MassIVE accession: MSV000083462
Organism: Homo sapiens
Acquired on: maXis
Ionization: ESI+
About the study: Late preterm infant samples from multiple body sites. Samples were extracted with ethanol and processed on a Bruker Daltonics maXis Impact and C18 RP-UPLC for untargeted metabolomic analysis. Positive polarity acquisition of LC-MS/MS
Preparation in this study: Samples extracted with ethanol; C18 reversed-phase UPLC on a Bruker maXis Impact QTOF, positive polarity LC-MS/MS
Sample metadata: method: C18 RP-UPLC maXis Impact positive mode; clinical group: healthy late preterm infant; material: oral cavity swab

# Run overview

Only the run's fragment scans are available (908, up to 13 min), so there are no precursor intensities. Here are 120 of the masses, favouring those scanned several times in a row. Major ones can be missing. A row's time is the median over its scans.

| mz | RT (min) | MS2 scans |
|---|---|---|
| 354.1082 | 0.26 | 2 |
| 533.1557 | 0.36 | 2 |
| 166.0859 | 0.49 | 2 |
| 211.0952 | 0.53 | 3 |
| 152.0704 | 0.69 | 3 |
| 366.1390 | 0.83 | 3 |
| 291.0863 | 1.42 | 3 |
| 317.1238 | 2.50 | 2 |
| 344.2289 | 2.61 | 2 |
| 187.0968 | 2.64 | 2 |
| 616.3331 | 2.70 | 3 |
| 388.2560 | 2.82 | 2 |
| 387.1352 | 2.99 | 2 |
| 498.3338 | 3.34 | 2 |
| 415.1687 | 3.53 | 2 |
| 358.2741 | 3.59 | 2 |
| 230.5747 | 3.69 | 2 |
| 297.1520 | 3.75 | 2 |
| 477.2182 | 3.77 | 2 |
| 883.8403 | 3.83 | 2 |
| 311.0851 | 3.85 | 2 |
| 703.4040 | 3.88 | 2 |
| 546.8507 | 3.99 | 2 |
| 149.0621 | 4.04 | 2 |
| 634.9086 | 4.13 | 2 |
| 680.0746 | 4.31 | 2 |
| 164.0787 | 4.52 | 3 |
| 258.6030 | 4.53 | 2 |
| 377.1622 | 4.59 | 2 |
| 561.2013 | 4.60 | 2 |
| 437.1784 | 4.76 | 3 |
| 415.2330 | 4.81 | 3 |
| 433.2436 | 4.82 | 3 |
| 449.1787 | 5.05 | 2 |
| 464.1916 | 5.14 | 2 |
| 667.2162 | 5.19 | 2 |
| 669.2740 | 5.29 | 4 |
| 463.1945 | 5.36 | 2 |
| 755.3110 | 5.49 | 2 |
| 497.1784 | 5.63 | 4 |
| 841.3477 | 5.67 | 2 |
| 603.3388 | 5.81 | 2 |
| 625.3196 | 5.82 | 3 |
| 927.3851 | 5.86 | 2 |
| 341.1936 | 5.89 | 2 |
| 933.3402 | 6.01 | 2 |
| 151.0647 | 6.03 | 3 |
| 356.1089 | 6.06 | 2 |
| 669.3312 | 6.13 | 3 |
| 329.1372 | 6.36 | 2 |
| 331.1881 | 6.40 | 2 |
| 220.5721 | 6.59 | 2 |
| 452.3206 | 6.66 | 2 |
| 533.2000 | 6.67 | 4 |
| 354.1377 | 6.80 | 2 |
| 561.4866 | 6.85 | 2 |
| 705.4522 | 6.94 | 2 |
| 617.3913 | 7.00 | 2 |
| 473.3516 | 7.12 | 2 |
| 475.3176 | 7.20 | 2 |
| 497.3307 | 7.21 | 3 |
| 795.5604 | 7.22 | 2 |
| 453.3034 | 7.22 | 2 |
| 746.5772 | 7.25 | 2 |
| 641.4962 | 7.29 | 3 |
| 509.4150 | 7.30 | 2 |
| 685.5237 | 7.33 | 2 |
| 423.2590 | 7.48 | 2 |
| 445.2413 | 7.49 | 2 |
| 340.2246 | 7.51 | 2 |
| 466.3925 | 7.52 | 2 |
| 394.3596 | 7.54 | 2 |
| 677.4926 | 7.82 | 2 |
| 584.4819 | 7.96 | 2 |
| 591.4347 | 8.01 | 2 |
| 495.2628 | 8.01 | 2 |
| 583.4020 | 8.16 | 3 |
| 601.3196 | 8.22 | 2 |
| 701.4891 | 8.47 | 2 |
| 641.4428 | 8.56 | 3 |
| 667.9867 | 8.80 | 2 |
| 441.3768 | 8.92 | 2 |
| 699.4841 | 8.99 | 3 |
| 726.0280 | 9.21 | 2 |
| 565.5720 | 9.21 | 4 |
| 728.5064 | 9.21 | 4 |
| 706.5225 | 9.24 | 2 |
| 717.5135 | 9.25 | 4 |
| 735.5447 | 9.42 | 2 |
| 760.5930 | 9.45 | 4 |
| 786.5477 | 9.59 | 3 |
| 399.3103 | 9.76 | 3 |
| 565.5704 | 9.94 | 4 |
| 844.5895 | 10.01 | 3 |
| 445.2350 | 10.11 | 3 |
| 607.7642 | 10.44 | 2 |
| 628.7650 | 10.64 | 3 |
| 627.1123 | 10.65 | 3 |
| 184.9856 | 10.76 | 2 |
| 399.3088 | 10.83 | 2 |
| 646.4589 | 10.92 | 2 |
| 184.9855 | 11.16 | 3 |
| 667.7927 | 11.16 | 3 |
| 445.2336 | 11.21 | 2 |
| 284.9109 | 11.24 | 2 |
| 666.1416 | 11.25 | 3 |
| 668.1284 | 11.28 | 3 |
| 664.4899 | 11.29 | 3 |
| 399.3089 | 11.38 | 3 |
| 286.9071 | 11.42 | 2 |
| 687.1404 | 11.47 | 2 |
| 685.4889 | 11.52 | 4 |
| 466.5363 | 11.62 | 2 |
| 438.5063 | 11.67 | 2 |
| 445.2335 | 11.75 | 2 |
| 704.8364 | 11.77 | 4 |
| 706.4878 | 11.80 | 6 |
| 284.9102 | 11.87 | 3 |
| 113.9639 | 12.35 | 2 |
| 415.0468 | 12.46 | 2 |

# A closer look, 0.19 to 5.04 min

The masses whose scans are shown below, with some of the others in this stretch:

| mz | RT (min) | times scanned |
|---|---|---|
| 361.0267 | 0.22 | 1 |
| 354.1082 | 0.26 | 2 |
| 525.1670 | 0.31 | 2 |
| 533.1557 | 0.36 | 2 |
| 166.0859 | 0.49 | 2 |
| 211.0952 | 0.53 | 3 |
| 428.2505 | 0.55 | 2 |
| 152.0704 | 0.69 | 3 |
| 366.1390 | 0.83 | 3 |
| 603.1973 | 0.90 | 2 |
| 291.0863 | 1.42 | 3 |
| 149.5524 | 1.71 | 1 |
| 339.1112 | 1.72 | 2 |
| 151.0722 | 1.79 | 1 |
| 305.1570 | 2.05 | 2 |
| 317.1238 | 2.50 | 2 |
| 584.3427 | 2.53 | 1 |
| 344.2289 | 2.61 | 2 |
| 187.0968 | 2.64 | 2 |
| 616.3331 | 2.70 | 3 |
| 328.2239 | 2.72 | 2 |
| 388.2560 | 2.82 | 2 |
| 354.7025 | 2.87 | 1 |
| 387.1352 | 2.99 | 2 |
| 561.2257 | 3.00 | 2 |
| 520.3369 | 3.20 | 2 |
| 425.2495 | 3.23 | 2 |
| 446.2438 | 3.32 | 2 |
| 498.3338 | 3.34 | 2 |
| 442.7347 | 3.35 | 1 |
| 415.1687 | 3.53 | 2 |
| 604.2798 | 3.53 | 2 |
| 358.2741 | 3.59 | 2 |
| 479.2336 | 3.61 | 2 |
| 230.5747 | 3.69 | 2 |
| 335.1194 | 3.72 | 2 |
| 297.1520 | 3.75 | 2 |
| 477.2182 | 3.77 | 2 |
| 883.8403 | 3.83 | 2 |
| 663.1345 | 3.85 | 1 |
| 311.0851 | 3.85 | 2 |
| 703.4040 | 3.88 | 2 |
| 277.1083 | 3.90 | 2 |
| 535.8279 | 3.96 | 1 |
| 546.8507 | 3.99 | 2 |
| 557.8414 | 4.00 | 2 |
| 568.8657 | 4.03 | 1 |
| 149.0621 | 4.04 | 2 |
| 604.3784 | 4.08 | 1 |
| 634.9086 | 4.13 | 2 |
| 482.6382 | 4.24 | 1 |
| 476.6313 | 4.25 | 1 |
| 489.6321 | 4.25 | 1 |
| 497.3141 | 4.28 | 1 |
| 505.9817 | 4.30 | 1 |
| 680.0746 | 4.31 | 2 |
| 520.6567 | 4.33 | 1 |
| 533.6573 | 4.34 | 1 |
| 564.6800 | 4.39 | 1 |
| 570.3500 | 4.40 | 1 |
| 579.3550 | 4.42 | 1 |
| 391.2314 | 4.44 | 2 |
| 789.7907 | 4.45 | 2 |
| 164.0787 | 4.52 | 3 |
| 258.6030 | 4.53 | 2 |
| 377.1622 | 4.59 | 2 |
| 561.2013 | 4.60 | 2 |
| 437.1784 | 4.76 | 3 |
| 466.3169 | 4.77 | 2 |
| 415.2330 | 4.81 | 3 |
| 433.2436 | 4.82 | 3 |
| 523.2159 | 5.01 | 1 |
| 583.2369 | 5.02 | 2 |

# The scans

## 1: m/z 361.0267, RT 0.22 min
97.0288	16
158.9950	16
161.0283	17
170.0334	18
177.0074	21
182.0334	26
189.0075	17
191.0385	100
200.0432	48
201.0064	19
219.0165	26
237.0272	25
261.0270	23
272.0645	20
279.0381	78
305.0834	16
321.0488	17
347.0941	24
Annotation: Likely calcium adduct ion: CaC15H14N2O4Cl+.

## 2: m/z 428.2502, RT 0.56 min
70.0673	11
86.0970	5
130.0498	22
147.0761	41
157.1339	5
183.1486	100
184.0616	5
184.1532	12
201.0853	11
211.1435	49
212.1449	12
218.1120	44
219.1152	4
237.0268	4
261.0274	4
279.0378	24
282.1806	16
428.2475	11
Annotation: Likely formula C19H33N5O6 ([M+H]+, ion C19H34N5O6+). Class: Polypeptides.
Candidates for C19H33N5O6 [M+H]+, with the chance of each: 0.14 CCC(C)C(NC(=O)C1CCCN1)C(=O)NC(C)C(=O)NC(CCC(N)=O)C(=O)O (in silico) | 0.06 CC(C)CC(NC(=O)C1CCCN1)C(=O)NC(C)C(=O)NC(CCC(N)=O)C(=O)O (in silico) | 0.80 not listed
Assigned peaks: 428.2475 C19H34N5O6+ (precursor) | 282.1806 C14H24N3O3+ | 211.1435 C11H19N2O2+ | 201.0853 C6H11N5O3+• | 183.1486 C10H19N2O+ | 157.1339 C8H17N2O+ | 147.0761 C5H11N2O3+ | 130.0498 C5H8NO3+ | 86.0970 C5H12N+

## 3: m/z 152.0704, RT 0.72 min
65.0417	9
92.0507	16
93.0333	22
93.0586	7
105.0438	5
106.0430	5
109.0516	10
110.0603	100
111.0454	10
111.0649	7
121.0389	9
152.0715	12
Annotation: C8H9NO2, seen as [M+H]+; assigned to Acetaminophen, CC(=O)Nc1ccc(O)cc1.
Candidates for C8H9NO2 [M+H]+, with the chance of each: 0.95 Acetaminophen, CC(=O)Nc1ccc(O)cc1 | 0.05 not listed
Assigned peaks: 152.0715 C8H10NO2+ (precursor) | 111.0454 C6H7O2+ (loss of C2H3N) | 110.0603 C6H8NO+ (loss of C2H2O) | 109.0516 C6H7NO+• | 93.0333 C6H5O+ (piece *c1ccc(O)cc1) | 92.0507 C6H6N+ (loss of C2H4O2)

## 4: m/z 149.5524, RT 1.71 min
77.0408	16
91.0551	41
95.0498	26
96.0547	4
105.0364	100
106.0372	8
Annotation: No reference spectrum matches. Formula: undetermined.

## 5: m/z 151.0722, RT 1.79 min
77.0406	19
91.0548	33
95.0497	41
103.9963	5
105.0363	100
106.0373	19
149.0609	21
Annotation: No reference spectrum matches. Formula: undetermined.

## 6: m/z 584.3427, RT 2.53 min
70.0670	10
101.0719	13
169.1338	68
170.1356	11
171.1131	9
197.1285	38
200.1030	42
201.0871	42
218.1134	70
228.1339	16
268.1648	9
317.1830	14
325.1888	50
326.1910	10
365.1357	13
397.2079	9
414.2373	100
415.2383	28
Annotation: Likely formula C26H45N7O8 ([M+H]+, ion C26H46N7O8+).
Assigned peaks: 397.2079 C18H29N4O6+ | 365.1357 C17H21N2O7+ | 325.1888 C15H25N4O4+ | 317.1830 C13H25N4O5+ | 228.1339 C10H18N3O3+ | 218.1134 C8H16N3O4+ | 201.0871 C8H13N2O4+ | 200.1030 C8H14N3O3+ | 197.1285 C10H17N2O2+ | 171.1131 C8H15N2O2+ | 169.1338 C9H17N2O+ | 101.0719 C4H9N2O+

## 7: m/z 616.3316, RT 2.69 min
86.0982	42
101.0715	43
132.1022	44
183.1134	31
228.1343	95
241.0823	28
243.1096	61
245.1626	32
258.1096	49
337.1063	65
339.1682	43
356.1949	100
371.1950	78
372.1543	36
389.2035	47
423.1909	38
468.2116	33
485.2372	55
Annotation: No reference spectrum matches. Formula: undetermined. Fragments with one fitting formula: 101.0715 C4H9N2O+.

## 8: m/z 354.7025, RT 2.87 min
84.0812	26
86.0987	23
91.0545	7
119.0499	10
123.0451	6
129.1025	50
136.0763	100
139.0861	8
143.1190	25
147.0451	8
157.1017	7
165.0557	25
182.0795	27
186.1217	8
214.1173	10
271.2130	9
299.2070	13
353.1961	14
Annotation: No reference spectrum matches. Formula: undetermined. Fragments with one fitting formula: 143.1190 C7H15N2O+, 123.0451 C7H7O2+, 91.0545 C7H7+, 84.0812 C5H10N+. Commonly read as 84.0812 (lysine or pipecolate immonium), though other structures fit.

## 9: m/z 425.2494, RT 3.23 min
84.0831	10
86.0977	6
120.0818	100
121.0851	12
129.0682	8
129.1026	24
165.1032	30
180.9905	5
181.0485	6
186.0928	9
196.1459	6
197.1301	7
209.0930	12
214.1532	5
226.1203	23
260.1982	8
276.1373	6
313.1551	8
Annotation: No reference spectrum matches. Formula: undetermined. Fragments with one fitting formula: 120.0818 C8H10N+, 86.0977 C5H12N+. Commonly read as 120.0818 (phenylalanine immonium), though other structures fit.

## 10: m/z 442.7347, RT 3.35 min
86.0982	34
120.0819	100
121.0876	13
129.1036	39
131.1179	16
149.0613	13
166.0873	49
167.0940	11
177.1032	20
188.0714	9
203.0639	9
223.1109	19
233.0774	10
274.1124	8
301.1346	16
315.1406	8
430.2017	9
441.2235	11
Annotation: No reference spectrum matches. Formula: undetermined. Fragments with one fitting formula: 129.1036 C6H13N2O+, 120.0819 C8H10N+. Commonly read as 120.0819 (phenylalanine immonium), though other structures fit.

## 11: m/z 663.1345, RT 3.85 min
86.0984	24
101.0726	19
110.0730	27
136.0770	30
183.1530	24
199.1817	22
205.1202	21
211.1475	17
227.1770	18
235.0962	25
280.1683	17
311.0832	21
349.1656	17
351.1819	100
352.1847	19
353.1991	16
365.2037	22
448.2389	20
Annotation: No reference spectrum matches. Formula: undetermined. Fragments with one fitting formula: 136.0770 C8H10NO+. Commonly read as 136.0770 (tyrosine immonium), though other structures fit.

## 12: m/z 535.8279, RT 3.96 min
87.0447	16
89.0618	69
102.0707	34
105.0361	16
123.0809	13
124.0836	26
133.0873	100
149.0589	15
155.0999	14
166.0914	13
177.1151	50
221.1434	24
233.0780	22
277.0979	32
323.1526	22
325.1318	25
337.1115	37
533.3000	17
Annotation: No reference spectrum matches. Formula: undetermined. Fragments with one fitting formula: 87.0447 C4H7O2+.

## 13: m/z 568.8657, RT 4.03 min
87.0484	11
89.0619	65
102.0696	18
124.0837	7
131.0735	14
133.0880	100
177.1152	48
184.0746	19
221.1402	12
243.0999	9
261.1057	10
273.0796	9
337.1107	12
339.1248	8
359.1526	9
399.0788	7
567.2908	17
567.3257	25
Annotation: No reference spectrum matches. Formula: undetermined.

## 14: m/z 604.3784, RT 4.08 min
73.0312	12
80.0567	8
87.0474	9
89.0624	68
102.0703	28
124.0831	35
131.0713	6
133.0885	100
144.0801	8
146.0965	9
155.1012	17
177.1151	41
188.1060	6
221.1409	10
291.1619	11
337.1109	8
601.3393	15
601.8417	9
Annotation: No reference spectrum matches. Formula: undetermined. Fragments with one fitting formula: 146.0965 C10H12N+, 131.0713 C6H11O3+.

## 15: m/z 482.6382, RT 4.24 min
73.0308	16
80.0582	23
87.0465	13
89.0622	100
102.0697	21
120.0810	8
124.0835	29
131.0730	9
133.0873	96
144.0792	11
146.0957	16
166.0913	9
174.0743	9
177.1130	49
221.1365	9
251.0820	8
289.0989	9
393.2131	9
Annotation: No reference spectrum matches. Formula: undetermined. Fragments with one fitting formula: 120.0810 C8H10N+.

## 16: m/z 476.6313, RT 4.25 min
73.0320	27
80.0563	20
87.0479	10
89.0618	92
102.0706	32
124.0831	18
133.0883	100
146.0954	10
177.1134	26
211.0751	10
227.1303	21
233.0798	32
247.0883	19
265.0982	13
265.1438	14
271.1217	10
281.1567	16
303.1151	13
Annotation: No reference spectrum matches. Formula: undetermined.

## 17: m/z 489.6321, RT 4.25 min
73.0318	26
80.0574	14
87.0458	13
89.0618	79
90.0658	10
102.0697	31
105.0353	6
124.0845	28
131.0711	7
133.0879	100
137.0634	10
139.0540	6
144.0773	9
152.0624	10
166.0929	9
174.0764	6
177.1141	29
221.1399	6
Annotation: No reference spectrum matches. Formula: undetermined. Fragments with one fitting formula: 131.0711 C6H11O3+.

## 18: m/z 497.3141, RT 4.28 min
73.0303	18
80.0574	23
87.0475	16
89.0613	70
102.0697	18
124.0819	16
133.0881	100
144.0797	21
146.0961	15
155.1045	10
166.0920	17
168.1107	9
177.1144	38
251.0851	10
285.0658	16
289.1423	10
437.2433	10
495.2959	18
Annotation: Best ion formula, uncertain: C27H45O8+. A better scan would help confirm this. Much of the strong signal is not assigned to this ion.

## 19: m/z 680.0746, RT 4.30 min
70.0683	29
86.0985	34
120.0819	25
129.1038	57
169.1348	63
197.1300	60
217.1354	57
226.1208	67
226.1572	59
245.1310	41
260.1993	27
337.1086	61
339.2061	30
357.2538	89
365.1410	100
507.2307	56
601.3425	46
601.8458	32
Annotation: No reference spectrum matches. Formula: undetermined. Fragments with one fitting formula: 169.1348 C9H17N2O+, 120.0819 C8H10N+. Commonly read as 120.0819 (phenylalanine immonium), though other structures fit.

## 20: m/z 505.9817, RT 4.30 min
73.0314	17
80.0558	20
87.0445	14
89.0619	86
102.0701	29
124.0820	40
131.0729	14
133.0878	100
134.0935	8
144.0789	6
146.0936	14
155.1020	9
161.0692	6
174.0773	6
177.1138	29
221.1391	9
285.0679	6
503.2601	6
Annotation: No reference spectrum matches. Formula: undetermined. Fragments with one fitting formula: 87.0445 C4H7O2+.

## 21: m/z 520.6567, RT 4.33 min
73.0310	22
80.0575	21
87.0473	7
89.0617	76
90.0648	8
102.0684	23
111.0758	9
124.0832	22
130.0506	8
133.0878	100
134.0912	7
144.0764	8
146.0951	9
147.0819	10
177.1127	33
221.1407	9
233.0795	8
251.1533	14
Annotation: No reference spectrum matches. Formula: undetermined. Fragments with one fitting formula: 144.0764 C5H10N3O2+, 130.0506 C5H8NO3+.

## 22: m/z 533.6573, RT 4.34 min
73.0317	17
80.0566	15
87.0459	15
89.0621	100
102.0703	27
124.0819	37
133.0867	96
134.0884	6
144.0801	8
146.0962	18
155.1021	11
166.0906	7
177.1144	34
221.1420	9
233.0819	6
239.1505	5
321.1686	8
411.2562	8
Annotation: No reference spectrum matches. Formula: undetermined. Fragments with one fitting formula: 146.0962 C10H12N+, 133.0867 C6H13O3+. Commonly read as 133.0867 (polyethylene glycol unit), though other structures fit.

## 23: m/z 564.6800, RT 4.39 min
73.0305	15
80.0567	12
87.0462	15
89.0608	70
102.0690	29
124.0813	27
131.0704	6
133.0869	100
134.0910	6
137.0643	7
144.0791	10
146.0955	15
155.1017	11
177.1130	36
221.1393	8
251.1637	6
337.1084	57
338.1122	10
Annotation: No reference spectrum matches. Formula: undetermined. Fragments with one fitting formula: 133.0869 C6H13O3+, 89.0608 C4H9O2+. Commonly read as 133.0869 (polyethylene glycol unit), 89.0608 (polyethylene glycol unit), though other structures fit.

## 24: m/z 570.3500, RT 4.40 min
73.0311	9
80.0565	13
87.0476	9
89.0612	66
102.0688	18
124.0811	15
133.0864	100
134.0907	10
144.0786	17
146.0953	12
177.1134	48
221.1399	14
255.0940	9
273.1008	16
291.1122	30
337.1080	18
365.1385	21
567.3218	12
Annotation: Best ion formula, uncertain: C26H52NO12+.
Assigned peaks: 291.1122 C15H17NO5+• | 273.1008 C15H15NO4+• | 221.1399 C10H21O5+ | 177.1134 C8H17O4+ | 133.0864 C6H13O3+

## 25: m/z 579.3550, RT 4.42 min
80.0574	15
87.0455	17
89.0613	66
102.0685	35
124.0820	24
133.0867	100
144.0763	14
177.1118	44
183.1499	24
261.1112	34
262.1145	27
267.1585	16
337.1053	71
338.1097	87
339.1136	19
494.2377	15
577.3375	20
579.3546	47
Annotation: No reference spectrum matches. Formula: undetermined. Fragments with one fitting formula: 144.0763 C5H10N3O2+, 133.0867 C6H13O3+. Commonly read as 133.0867 (polyethylene glycol unit), though other structures fit.

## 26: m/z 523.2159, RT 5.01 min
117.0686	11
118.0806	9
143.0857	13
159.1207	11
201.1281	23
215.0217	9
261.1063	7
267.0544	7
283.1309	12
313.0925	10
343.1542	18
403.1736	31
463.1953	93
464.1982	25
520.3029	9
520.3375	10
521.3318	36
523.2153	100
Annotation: Likely formula C24H36O11 ([M+Na]+, ion C24H36NaO11+).
Assigned peaks: 523.2153 C24H36NaO11+ (precursor) | 463.1953 C22H32NaO9+ (loss of C2H4O2) | 343.1542 C18H24NaO5+ | 313.0925 C14H17O8+ | 283.1309 C16H20NaO3+ | 201.1281 C14H17O+ | 143.0857 C11H11+

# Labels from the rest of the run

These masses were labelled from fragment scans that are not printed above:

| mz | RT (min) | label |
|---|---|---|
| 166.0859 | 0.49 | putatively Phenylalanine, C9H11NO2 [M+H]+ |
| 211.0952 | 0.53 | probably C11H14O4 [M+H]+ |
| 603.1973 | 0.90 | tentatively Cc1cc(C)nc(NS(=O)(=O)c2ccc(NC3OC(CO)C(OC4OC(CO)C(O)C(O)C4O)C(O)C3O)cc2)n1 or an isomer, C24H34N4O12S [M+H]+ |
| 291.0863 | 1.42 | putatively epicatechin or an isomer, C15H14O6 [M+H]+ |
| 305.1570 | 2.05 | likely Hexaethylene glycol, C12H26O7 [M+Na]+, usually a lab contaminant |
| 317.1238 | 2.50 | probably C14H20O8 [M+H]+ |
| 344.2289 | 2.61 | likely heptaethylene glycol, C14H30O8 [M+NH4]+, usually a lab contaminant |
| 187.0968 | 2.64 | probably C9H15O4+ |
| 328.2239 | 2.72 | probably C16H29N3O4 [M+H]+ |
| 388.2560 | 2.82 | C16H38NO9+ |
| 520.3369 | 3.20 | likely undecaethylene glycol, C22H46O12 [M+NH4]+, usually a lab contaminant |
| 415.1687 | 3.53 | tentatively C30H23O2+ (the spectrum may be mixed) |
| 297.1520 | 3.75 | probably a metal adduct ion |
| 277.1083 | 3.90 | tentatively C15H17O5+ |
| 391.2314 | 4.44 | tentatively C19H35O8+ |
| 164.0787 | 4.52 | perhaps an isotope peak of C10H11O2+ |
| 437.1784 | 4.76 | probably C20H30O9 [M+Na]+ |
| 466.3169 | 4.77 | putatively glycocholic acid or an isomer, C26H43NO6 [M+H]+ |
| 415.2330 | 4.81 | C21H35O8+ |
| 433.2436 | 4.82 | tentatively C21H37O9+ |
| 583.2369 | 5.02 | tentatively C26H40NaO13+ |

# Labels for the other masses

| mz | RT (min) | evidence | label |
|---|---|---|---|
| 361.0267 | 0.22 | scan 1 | probably a calcium adduct ion |
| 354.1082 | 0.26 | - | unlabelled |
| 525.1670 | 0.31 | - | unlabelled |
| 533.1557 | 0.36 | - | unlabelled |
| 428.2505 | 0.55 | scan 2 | probably C19H33N5O6 [M+H]+ |
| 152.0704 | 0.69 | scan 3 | Acetaminophen, C8H9NO2 [M+H]+ |
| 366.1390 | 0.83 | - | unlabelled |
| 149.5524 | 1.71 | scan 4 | unlabelled |
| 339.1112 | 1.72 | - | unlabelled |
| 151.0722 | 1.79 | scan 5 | unlabelled |
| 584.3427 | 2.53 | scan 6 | probably C26H45N7O8 [M+H]+ |
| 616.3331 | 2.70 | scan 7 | unlabelled |
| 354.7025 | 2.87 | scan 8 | unlabelled |
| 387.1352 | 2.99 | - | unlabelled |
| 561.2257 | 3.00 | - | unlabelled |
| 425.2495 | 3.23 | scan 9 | unlabelled |
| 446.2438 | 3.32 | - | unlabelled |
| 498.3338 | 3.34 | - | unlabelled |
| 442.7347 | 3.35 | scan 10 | unlabelled |
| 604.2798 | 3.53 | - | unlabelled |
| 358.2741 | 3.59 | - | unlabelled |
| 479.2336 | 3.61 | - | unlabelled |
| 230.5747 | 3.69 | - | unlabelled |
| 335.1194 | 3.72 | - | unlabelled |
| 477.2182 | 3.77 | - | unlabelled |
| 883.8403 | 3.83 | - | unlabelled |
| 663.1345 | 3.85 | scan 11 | unlabelled |
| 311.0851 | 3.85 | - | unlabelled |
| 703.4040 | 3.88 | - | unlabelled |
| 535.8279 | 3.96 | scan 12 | unlabelled |
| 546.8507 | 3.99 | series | likely a PEG-type polymer or detergent, in a series with steps of C2H4O |
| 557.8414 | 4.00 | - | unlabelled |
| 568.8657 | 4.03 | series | likely a PEG-type polymer or detergent, in a series with steps of C2H4O |
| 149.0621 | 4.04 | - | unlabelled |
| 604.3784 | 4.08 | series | likely a PEG-type polymer or detergent, in a series with steps of C2H4O |
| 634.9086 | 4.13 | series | likely a PEG-type polymer or detergent, in a series with steps of C2H4O |
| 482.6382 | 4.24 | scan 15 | unlabelled |
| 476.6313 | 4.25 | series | likely a PEG-type polymer or detergent, in a series with steps of C2H4O |
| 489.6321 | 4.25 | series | likely a PEG-type polymer or detergent, in a series with steps of C2H4O |
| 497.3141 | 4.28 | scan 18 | tentatively C27H45O8+ (the spectrum may be mixed) |
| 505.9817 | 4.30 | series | likely a PEG-type polymer or detergent, in a series with steps of C2H4O |
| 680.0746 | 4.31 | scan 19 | unlabelled |
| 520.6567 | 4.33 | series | likely a PEG-type polymer or detergent, in a series with steps of C2H4O |
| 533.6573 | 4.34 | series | likely a PEG-type polymer or detergent, in a series with steps of C2H4O |
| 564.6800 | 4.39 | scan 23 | unlabelled |
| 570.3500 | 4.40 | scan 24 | tentatively C26H52NO12+ |
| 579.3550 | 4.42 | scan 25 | unlabelled |
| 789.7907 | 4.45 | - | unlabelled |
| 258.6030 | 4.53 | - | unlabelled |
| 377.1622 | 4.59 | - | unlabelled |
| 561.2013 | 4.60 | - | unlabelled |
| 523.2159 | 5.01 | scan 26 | probably C24H36O11 [M+Na]+ |